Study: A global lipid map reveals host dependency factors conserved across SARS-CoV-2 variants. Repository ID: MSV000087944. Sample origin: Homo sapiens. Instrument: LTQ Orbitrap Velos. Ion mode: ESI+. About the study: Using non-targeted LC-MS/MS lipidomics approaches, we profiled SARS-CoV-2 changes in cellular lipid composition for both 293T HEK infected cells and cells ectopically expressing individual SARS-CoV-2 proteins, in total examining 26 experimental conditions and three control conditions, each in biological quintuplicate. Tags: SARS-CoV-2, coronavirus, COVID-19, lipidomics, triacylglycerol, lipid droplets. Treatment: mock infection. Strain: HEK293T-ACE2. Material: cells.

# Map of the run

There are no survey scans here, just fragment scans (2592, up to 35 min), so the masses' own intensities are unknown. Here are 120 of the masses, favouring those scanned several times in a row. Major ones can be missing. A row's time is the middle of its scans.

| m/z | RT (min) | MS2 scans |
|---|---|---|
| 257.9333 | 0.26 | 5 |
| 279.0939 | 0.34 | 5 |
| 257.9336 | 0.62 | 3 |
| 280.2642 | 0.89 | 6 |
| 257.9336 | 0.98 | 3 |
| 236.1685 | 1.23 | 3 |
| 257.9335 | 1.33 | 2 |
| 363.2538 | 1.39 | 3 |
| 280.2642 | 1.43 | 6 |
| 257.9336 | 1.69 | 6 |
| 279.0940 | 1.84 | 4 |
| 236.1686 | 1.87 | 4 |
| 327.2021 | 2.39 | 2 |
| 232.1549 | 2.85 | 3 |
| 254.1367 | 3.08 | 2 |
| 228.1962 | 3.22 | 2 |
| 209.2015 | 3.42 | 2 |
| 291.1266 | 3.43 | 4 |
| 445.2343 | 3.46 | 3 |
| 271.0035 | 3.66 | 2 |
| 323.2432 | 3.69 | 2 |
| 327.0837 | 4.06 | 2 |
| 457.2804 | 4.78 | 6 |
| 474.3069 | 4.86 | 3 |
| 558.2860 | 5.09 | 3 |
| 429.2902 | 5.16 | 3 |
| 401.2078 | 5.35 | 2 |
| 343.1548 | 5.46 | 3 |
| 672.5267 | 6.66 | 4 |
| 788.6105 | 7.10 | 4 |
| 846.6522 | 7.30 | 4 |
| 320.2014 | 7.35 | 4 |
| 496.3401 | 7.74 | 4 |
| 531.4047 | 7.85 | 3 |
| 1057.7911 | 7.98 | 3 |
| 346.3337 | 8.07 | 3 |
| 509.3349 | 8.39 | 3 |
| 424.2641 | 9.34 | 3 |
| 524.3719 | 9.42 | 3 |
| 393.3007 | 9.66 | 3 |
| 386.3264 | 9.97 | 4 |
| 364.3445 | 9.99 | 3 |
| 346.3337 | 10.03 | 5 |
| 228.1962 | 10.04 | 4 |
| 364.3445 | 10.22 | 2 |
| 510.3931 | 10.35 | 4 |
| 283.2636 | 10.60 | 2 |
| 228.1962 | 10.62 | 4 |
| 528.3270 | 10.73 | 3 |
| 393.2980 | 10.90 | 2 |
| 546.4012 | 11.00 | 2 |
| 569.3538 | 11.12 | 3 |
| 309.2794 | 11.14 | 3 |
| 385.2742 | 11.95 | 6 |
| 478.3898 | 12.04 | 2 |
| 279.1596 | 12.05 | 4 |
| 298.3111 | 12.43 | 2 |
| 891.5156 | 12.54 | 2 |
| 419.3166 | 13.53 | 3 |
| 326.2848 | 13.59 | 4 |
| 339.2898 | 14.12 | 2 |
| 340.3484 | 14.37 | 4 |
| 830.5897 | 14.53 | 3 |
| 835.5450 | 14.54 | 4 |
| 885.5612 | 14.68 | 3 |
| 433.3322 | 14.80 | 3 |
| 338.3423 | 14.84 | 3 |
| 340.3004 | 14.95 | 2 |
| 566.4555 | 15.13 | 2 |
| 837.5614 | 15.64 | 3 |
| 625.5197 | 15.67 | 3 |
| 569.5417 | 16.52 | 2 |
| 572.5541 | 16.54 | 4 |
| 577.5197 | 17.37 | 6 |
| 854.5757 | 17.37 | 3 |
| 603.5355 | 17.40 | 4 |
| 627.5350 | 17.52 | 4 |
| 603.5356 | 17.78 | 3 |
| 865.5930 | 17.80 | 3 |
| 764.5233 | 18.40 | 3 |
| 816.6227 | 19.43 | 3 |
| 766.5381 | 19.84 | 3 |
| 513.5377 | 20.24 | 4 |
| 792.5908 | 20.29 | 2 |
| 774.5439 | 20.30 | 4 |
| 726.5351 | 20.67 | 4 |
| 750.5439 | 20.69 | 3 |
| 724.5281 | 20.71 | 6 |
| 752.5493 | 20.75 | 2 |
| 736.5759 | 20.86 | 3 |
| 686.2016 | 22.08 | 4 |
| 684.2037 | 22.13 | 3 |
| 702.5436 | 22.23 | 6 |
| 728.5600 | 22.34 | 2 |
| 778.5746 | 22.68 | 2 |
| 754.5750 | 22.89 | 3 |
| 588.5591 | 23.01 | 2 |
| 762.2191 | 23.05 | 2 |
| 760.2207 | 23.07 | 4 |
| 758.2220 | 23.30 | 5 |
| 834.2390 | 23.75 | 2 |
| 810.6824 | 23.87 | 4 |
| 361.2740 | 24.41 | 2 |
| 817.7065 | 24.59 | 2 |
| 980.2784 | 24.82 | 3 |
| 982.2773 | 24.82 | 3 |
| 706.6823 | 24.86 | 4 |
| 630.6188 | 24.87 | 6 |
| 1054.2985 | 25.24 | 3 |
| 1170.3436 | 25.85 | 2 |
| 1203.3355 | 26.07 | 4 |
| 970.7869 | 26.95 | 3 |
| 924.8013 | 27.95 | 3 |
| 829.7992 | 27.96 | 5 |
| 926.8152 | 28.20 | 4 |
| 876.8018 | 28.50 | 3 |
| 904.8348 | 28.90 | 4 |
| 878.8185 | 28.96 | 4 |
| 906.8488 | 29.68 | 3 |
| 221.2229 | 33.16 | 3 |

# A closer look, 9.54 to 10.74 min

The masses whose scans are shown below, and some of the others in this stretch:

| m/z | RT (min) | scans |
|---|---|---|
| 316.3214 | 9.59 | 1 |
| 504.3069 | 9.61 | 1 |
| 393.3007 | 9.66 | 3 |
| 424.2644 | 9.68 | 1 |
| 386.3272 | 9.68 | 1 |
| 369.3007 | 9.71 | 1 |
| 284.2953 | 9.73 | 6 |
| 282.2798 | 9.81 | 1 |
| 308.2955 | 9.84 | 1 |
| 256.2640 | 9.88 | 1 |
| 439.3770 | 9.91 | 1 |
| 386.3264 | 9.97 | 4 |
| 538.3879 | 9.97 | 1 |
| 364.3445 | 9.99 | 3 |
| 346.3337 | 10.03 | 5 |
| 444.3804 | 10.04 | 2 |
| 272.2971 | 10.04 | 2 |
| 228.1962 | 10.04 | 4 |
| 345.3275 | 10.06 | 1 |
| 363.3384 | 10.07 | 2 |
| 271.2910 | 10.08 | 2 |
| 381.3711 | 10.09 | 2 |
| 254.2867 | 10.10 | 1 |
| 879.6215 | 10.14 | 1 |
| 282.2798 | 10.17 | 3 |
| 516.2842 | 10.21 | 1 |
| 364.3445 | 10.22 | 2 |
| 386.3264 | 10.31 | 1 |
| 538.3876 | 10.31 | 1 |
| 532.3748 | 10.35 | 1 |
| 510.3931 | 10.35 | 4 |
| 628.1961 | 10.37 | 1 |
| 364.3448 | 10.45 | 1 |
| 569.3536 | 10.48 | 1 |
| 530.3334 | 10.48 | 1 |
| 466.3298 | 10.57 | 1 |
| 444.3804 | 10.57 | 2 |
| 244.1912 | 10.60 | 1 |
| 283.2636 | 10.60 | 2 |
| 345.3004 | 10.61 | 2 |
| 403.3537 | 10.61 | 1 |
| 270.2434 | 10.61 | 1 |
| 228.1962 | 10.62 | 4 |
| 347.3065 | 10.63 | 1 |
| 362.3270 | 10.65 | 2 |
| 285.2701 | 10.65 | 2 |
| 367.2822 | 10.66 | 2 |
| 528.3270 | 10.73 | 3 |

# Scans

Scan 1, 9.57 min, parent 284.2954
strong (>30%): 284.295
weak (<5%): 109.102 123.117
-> Tentative composition C18H38NO+. A better scan would help confirm this.
Assigned peaks: 109.102 C8H13+ | 123.117 C9H15+ | 284.295 C18H38NO+ (precursor)

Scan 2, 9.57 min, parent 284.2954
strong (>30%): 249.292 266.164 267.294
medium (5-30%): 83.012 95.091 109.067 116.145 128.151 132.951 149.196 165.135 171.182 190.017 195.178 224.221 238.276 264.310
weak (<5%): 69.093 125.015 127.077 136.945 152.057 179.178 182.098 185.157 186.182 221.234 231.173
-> Tentative composition C18H38NO+. Much of the strong signal is not assigned to this ion.

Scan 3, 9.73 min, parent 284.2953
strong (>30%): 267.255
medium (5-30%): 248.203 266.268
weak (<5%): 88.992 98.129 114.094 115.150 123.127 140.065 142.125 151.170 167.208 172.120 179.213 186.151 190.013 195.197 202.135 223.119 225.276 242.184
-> Ion formula C18H38NO+; adduct and structure open.

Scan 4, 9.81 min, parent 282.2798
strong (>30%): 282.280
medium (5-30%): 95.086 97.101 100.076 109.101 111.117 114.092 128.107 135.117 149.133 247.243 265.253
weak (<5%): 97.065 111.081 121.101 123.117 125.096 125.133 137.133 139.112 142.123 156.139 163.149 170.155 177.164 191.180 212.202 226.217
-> Lipid FA 18:1 amide (C18H35NO, [M+H]+), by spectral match.
Assigned peaks: 95.086 C7H11+ | 97.065 C6H9O+ | 97.101 C7H13+ | 100.076 C5H10NO+ | 109.101 C8H13+ | 111.081 C7H11O+ | 111.117 C8H15+ | 114.092 C6H12NO+ | 121.101 C9H13+ | 123.117 C9H15+ | 125.096 C8H13O+ | 125.133 C9H17+ | 128.107 C7H14NO+ | 135.117 C10H15+ | 137.133 C10H17+ | 139.112 C9H15O+ | 142.123 C8H16NO+ | 149.133 C11H17+ | 156.139 C9H18NO+ | 170.155 C10H20NO+ | 212.202 C13H26NO+ (C5H10 lost) | 226.217 C14H28NO+ (C4H8 lost) | 247.243 C18H31+ (H2O + NH3 lost) | 265.253 C18H33O+ (NH3 lost) | 282.280 C18H36NO+ (precursor)

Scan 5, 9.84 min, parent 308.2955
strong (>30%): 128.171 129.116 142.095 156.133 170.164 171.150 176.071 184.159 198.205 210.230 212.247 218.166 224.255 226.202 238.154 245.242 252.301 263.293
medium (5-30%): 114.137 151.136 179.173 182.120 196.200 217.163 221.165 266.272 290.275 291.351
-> Tentative composition C20H38NO+. A better scan would help confirm this. Much of the strong signal is not assigned to this ion.

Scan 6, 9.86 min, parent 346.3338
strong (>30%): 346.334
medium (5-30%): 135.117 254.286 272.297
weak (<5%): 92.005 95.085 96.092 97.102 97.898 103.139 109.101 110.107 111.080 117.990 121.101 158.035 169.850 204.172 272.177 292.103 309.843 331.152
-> Small ions: 135.117 C10H15+, 121.101 C9H13+, 109.101 C8H13+, 97.102 C7H13+, 95.085 C7H11+.

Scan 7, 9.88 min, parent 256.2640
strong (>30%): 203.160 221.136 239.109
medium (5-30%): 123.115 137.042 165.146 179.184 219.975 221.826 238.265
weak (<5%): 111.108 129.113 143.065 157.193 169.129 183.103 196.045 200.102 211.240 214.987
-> Tentative composition C16H34NO+. Much of the strong signal is not assigned to this ion.

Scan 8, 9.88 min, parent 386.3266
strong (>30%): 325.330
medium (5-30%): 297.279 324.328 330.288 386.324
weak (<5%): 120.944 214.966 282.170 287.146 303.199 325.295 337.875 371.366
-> Tentative composition C22H44NO4+. A better scan would help confirm this. Much of the strong signal is not assigned to this ion.

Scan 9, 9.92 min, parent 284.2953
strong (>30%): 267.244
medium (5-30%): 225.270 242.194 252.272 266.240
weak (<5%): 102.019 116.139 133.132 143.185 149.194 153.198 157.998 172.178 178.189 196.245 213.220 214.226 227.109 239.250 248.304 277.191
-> Tentative composition C18H38NO+. Much of the strong signal is not assigned to this ion.

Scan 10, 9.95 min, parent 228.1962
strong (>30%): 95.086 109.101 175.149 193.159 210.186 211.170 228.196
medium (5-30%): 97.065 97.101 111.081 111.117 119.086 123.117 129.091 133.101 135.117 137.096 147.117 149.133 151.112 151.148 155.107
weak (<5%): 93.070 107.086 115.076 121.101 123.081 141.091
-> Ion formula C13H26NO2+; adduct and structure open.
Assigned peaks: 93.070 C7H9+ | 95.086 C7H11+ | 97.065 C6H9O+ | 97.101 C7H13+ | 107.086 C8H11+ | 109.101 C8H13+ | 111.081 C7H11O+ | 111.117 C8H15+ | 115.076 C6H11O2+ | 119.086 C9H11+ | 121.101 C9H13+ | 123.081 C8H11O+ | 123.117 C9H15+ | 129.091 C7H13O2+ (C6H13N lost) | 133.101 C10H13+ | 135.117 C10H15+ | 141.091 C8H13O2+ (C5H13N lost) | 147.117 C11H15+ | 149.133 C11H17+ | 151.112 C10H15O+ | 151.148 C11H19+ (C2H7NO2 lost) | 155.107 C9H15O2+ (C4H11N lost) | 175.149 C13H19+ (2 H2O + NH3 lost) | 193.159 C13H21O+ (H2O + NH3 lost) | 210.186 C13H24NO+ (H2O lost) | 211.170 C13H23O2+ (NH3 lost) | 228.196 C13H26NO2+ (precursor)

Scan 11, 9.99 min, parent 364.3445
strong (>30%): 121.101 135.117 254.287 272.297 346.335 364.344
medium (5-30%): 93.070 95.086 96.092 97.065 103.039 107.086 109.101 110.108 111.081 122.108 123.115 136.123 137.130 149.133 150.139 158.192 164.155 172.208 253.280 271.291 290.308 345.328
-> Losses from the precursor: H2O to 346.335. Small ions: 149.133 C11H17+, 135.117 C10H15+, 121.101 C9H13+, 111.081 C7H11O+, 109.101 C8H13+, 107.086 C8H11+, 103.039 C4H7O3+, 97.065 C6H9O+, 95.086 C7H11+, 93.070 C7H9+.

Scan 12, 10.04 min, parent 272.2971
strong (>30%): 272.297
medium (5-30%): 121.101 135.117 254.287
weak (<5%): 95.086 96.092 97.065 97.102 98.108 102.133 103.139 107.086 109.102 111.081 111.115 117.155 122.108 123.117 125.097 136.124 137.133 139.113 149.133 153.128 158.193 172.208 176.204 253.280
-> Losses from the precursor: H2O to 254.287.

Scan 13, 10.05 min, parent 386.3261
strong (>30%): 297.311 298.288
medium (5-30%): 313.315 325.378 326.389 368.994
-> Tentative composition C22H44NO4+. A better scan would help confirm this.

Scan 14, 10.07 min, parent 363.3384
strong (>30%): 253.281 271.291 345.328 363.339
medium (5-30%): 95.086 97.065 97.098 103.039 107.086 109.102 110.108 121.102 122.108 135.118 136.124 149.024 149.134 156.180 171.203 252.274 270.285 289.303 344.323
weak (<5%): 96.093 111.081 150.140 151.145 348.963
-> Losses from the precursor: H2O to 345.328. Small ions: 135.118 C10H15+, 121.102 C9H13+, 109.102 C8H13+, 107.086 C8H11+, 103.039 C4H7O3+, 97.065 C6H9O+, 95.086 C7H11+.

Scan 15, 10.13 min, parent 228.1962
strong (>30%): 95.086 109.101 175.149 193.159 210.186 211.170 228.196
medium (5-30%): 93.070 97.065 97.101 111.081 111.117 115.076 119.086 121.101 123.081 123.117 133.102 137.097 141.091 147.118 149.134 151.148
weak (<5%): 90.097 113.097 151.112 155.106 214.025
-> Ion formula C13H26NO2+; adduct and structure open.
Assigned peaks: 93.070 C7H9+ | 95.086 C7H11+ | 97.065 C6H9O+ | 97.101 C7H13+ | 109.101 C8H13+ | 111.081 C7H11O+ | 111.117 C8H15+ | 115.076 C6H11O2+ | 119.086 C9H11+ | 121.101 C9H13+ | 123.081 C8H11O+ | 123.117 C9H15+ | 133.102 C10H13+ | 141.091 C8H13O2+ (C5H13N lost) | 147.118 C11H15+ | 149.134 C11H17+ | 151.148 C11H19+ (C2H7NO2 lost) | 175.149 C13H19+ (2 H2O + NH3 lost) | 193.159 C13H21O+ (H2O + NH3 lost) | 210.186 C13H24NO+ (H2O lost) | 211.170 C13H23O2+ (NH3 lost) | 228.196 C13H26NO2+ (precursor)

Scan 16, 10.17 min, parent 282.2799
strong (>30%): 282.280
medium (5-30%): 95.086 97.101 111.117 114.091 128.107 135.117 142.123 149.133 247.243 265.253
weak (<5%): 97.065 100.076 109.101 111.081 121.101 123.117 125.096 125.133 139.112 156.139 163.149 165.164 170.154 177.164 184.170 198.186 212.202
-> [M+H]+ of FA 18:1 amide, C18H35NO; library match, given at the level the spectrum supports.
Assigned peaks: 95.086 C7H11+ | 97.065 C6H9O+ | 97.101 C7H13+ | 100.076 C5H10NO+ | 109.101 C8H13+ | 111.081 C7H11O+ | 111.117 C8H15+ | 114.091 C6H12NO+ | 121.101 C9H13+ | 123.117 C9H15+ | 125.096 C8H13O+ | 125.133 C9H17+ | 128.107 C7H14NO+ | 135.117 C10H15+ | 139.112 C9H15O+ | 142.123 C8H16NO+ | 149.133 C11H17+ | 156.139 C9H18NO+ | 165.164 C12H21+ | 170.154 C10H20NO+ | 184.170 C11H22NO+ (C7H14 lost) | 198.186 C12H24NO+ (C6H12 lost) | 212.202 C13H26NO+ (C5H10 lost) | 247.243 C18H31+ (H2O + NH3 lost) | 265.253 C18H33O+ (NH3 lost) | 282.280 C18H36NO+ (precursor)

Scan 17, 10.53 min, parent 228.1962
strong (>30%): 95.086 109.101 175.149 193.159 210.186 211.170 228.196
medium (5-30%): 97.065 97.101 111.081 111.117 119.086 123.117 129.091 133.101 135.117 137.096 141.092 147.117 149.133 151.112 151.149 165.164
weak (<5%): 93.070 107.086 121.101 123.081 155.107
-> Ion formula C13H26NO2+; adduct and structure open.
Assigned peaks: 93.070 C7H9+ | 95.086 C7H11+ | 97.065 C6H9O+ | 97.101 C7H13+ | 107.086 C8H11+ | 109.101 C8H13+ | 111.081 C7H11O+ | 111.117 C8H15+ | 119.086 C9H11+ | 121.101 C9H13+ | 123.081 C8H11O+ | 123.117 C9H15+ | 129.091 C7H13O2+ (C6H13N lost) | 133.101 C10H13+ | 135.117 C10H15+ | 141.092 C8H13O2+ (C5H13N lost) | 147.117 C11H15+ | 149.133 C11H17+ | 151.112 C10H15O+ | 151.149 C11H19+ (C2H7NO2 lost) | 155.107 C9H15O2+ (C4H11N lost) | 165.164 C12H21+ (CH5NO2 lost) | 175.149 C13H19+ (2 H2O + NH3 lost) | 193.159 C13H21O+ (H2O + NH3 lost) | 210.186 C13H24NO+ (H2O lost) | 211.170 C13H23O2+ (NH3 lost) | 228.196 C13H26NO2+ (precursor)

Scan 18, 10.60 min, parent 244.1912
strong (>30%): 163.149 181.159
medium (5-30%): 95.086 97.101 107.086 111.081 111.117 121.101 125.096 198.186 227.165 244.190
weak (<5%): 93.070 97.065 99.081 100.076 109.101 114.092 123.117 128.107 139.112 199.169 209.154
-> Ion formula C13H26NO3+; adduct and structure open.
Assigned peaks: 95.086 C7H11+ | 97.065 C6H9O+ | 97.101 C7H13+ | 107.086 C8H11+ | 111.081 C7H11O+ | 111.117 C8H15+ | 121.101 C9H13+ | 125.096 C8H13O+ | 163.149 C12H19+ | 181.159 C12H21O+ (CH5NO2 lost) | 198.186 C12H24NO+ (CH2O2 lost) | 227.165 C13H23O3+ (NH3 lost) | 244.190 C13H26NO3+ (precursor)

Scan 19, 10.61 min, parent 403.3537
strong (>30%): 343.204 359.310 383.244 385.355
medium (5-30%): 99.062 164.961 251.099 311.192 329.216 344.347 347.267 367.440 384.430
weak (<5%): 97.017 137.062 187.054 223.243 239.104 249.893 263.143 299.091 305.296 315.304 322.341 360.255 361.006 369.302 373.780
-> Tentative composition C22H47N2O4+. Another ion of the same compound would help confirm this. Much of the strong signal is not assigned to this ion.

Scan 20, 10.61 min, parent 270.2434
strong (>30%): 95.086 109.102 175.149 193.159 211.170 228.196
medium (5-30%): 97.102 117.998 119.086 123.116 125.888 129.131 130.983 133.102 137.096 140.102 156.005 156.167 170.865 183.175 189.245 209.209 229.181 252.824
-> Ion formula C16H32NO2+; adduct and structure open.
Assigned peaks: 95.086 C7H11+ | 97.102 C7H13+ | 109.102 C8H13+ | 119.086 C9H11+ | 123.116 C9H15+ | 133.102 C10H13+ | 137.096 C9H13O+ | 175.149 C13H19+ | 183.175 C12H23O+ (C4H9NO lost) | 193.159 C13H21O+ | 211.170 C13H23O2+ (C3H9N lost) | 228.196 C13H26NO2+ (C3H6 lost)

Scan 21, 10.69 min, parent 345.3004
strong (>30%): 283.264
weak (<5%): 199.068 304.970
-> Ion formula C20H41O4+; adduct and structure open.
Assigned peaks: 283.264 C18H35O2+ (C2H6O2 lost)
Possible structures for C20H40O4 [M+H]+ (probability): 2-(2-hydroxyethoxy)ethyl hexadecanoate, CCCCCCCCCCCCCCCC(=O)OCCOCCO, p=0.35 | 14-(1-hydroxyethoxy)-3,3,14-trimethylpentadecanoic acid, CC(O)OC(C)(C)CCCCCCCCCCC(C)(C)CC(=O)O, p=0.04 | other, p=0.61

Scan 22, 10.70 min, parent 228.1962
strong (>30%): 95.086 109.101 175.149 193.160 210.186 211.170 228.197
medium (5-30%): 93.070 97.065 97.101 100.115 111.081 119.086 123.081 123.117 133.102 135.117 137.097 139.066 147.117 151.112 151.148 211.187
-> Ion formula C13H26NO2+; adduct and structure open. Likely class: Fatty Acyls.
Assigned peaks: 93.070 C7H9+ | 95.086 C7H11+ | 97.065 C6H9O+ | 97.101 C7H13+ | 109.101 C8H13+ | 111.081 C7H11O+ | 119.086 C9H11+ | 123.081 C8H11O+ | 123.117 C9H15+ | 133.102 C10H13+ | 135.117 C10H15+ | 147.117 C11H15+ | 151.112 C10H15O+ | 151.148 C11H19+ (C2H7NO2 lost) | 175.149 C13H19+ (2 H2O + NH3 lost) | 193.160 C13H21O+ (H2O + NH3 lost) | 210.186 C13H24NO+ (H2O lost) | 211.170 C13H23O2+ (NH3 lost) | 228.197 C13H26NO2+ (precursor)

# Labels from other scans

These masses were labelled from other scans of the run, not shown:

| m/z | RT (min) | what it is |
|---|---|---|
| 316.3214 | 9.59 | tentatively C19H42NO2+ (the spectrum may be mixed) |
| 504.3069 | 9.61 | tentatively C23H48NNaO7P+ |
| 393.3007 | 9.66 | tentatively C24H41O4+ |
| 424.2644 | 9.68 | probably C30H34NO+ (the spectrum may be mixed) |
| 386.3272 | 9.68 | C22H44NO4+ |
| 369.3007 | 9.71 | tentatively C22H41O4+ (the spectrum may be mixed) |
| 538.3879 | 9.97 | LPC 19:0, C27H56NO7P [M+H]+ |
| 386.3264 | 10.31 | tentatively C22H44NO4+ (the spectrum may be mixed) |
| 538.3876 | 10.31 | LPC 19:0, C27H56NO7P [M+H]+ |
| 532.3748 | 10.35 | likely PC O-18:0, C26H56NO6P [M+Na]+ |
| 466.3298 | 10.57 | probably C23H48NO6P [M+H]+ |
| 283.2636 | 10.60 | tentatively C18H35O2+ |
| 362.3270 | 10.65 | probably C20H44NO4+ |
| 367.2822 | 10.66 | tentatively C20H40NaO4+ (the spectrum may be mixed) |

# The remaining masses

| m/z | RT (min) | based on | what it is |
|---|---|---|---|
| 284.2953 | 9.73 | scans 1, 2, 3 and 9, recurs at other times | tentatively C18H38NO+ (perhaps background, or a peak's tail) |
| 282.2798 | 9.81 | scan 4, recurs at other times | putatively FA 18:1 amide, C18H35NO [M+H]+, usually a lab contaminant (perhaps background, or a peak's tail) |
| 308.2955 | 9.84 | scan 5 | tentatively C20H38NO+ (the spectrum may be mixed) |
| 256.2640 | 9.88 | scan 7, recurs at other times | tentatively C16H34NO+ (the spectrum may be mixed) (perhaps background, or a peak's tail) |
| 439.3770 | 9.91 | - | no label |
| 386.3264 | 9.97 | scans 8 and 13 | tentatively C22H44NO4+ (the spectrum may be mixed) |
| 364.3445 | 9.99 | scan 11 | no label |
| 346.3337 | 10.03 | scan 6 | no label |
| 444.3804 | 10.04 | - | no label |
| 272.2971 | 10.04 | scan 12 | no label |
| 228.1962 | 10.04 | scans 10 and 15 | C13H26NO2+ |
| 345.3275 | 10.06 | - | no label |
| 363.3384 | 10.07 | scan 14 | no label |
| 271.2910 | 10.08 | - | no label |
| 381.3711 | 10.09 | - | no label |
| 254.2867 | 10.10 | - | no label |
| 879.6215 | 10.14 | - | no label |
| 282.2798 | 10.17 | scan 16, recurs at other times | putatively FA 18:1 amide, C18H35NO [M+H]+, usually a lab contaminant (perhaps background, or a peak's tail) |
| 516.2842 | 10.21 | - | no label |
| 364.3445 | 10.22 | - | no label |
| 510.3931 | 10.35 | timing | probably [M+H]+ of the molecule that gives 532.3748 (likely PC O-18:0) |
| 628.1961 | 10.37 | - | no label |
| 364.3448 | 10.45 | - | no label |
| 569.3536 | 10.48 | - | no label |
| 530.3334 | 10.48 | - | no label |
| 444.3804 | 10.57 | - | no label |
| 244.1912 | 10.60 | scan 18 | C13H26NO3+ |
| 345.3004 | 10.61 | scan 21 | C20H41O4+ |
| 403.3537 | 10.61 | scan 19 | tentatively C22H47N2O4+ (the spectrum may be mixed) |
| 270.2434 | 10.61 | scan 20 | C16H32NO2+ |
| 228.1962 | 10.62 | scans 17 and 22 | C13H26NO2+ |
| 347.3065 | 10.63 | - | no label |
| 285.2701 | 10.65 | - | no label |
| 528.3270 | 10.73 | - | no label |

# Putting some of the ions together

- At 10.35 min, 2 masses probably come from one molecule, likely PC O-18:0 (C26H56NO6P): 532.3748 [M+Na]+ and 510.3931 [M+H]+.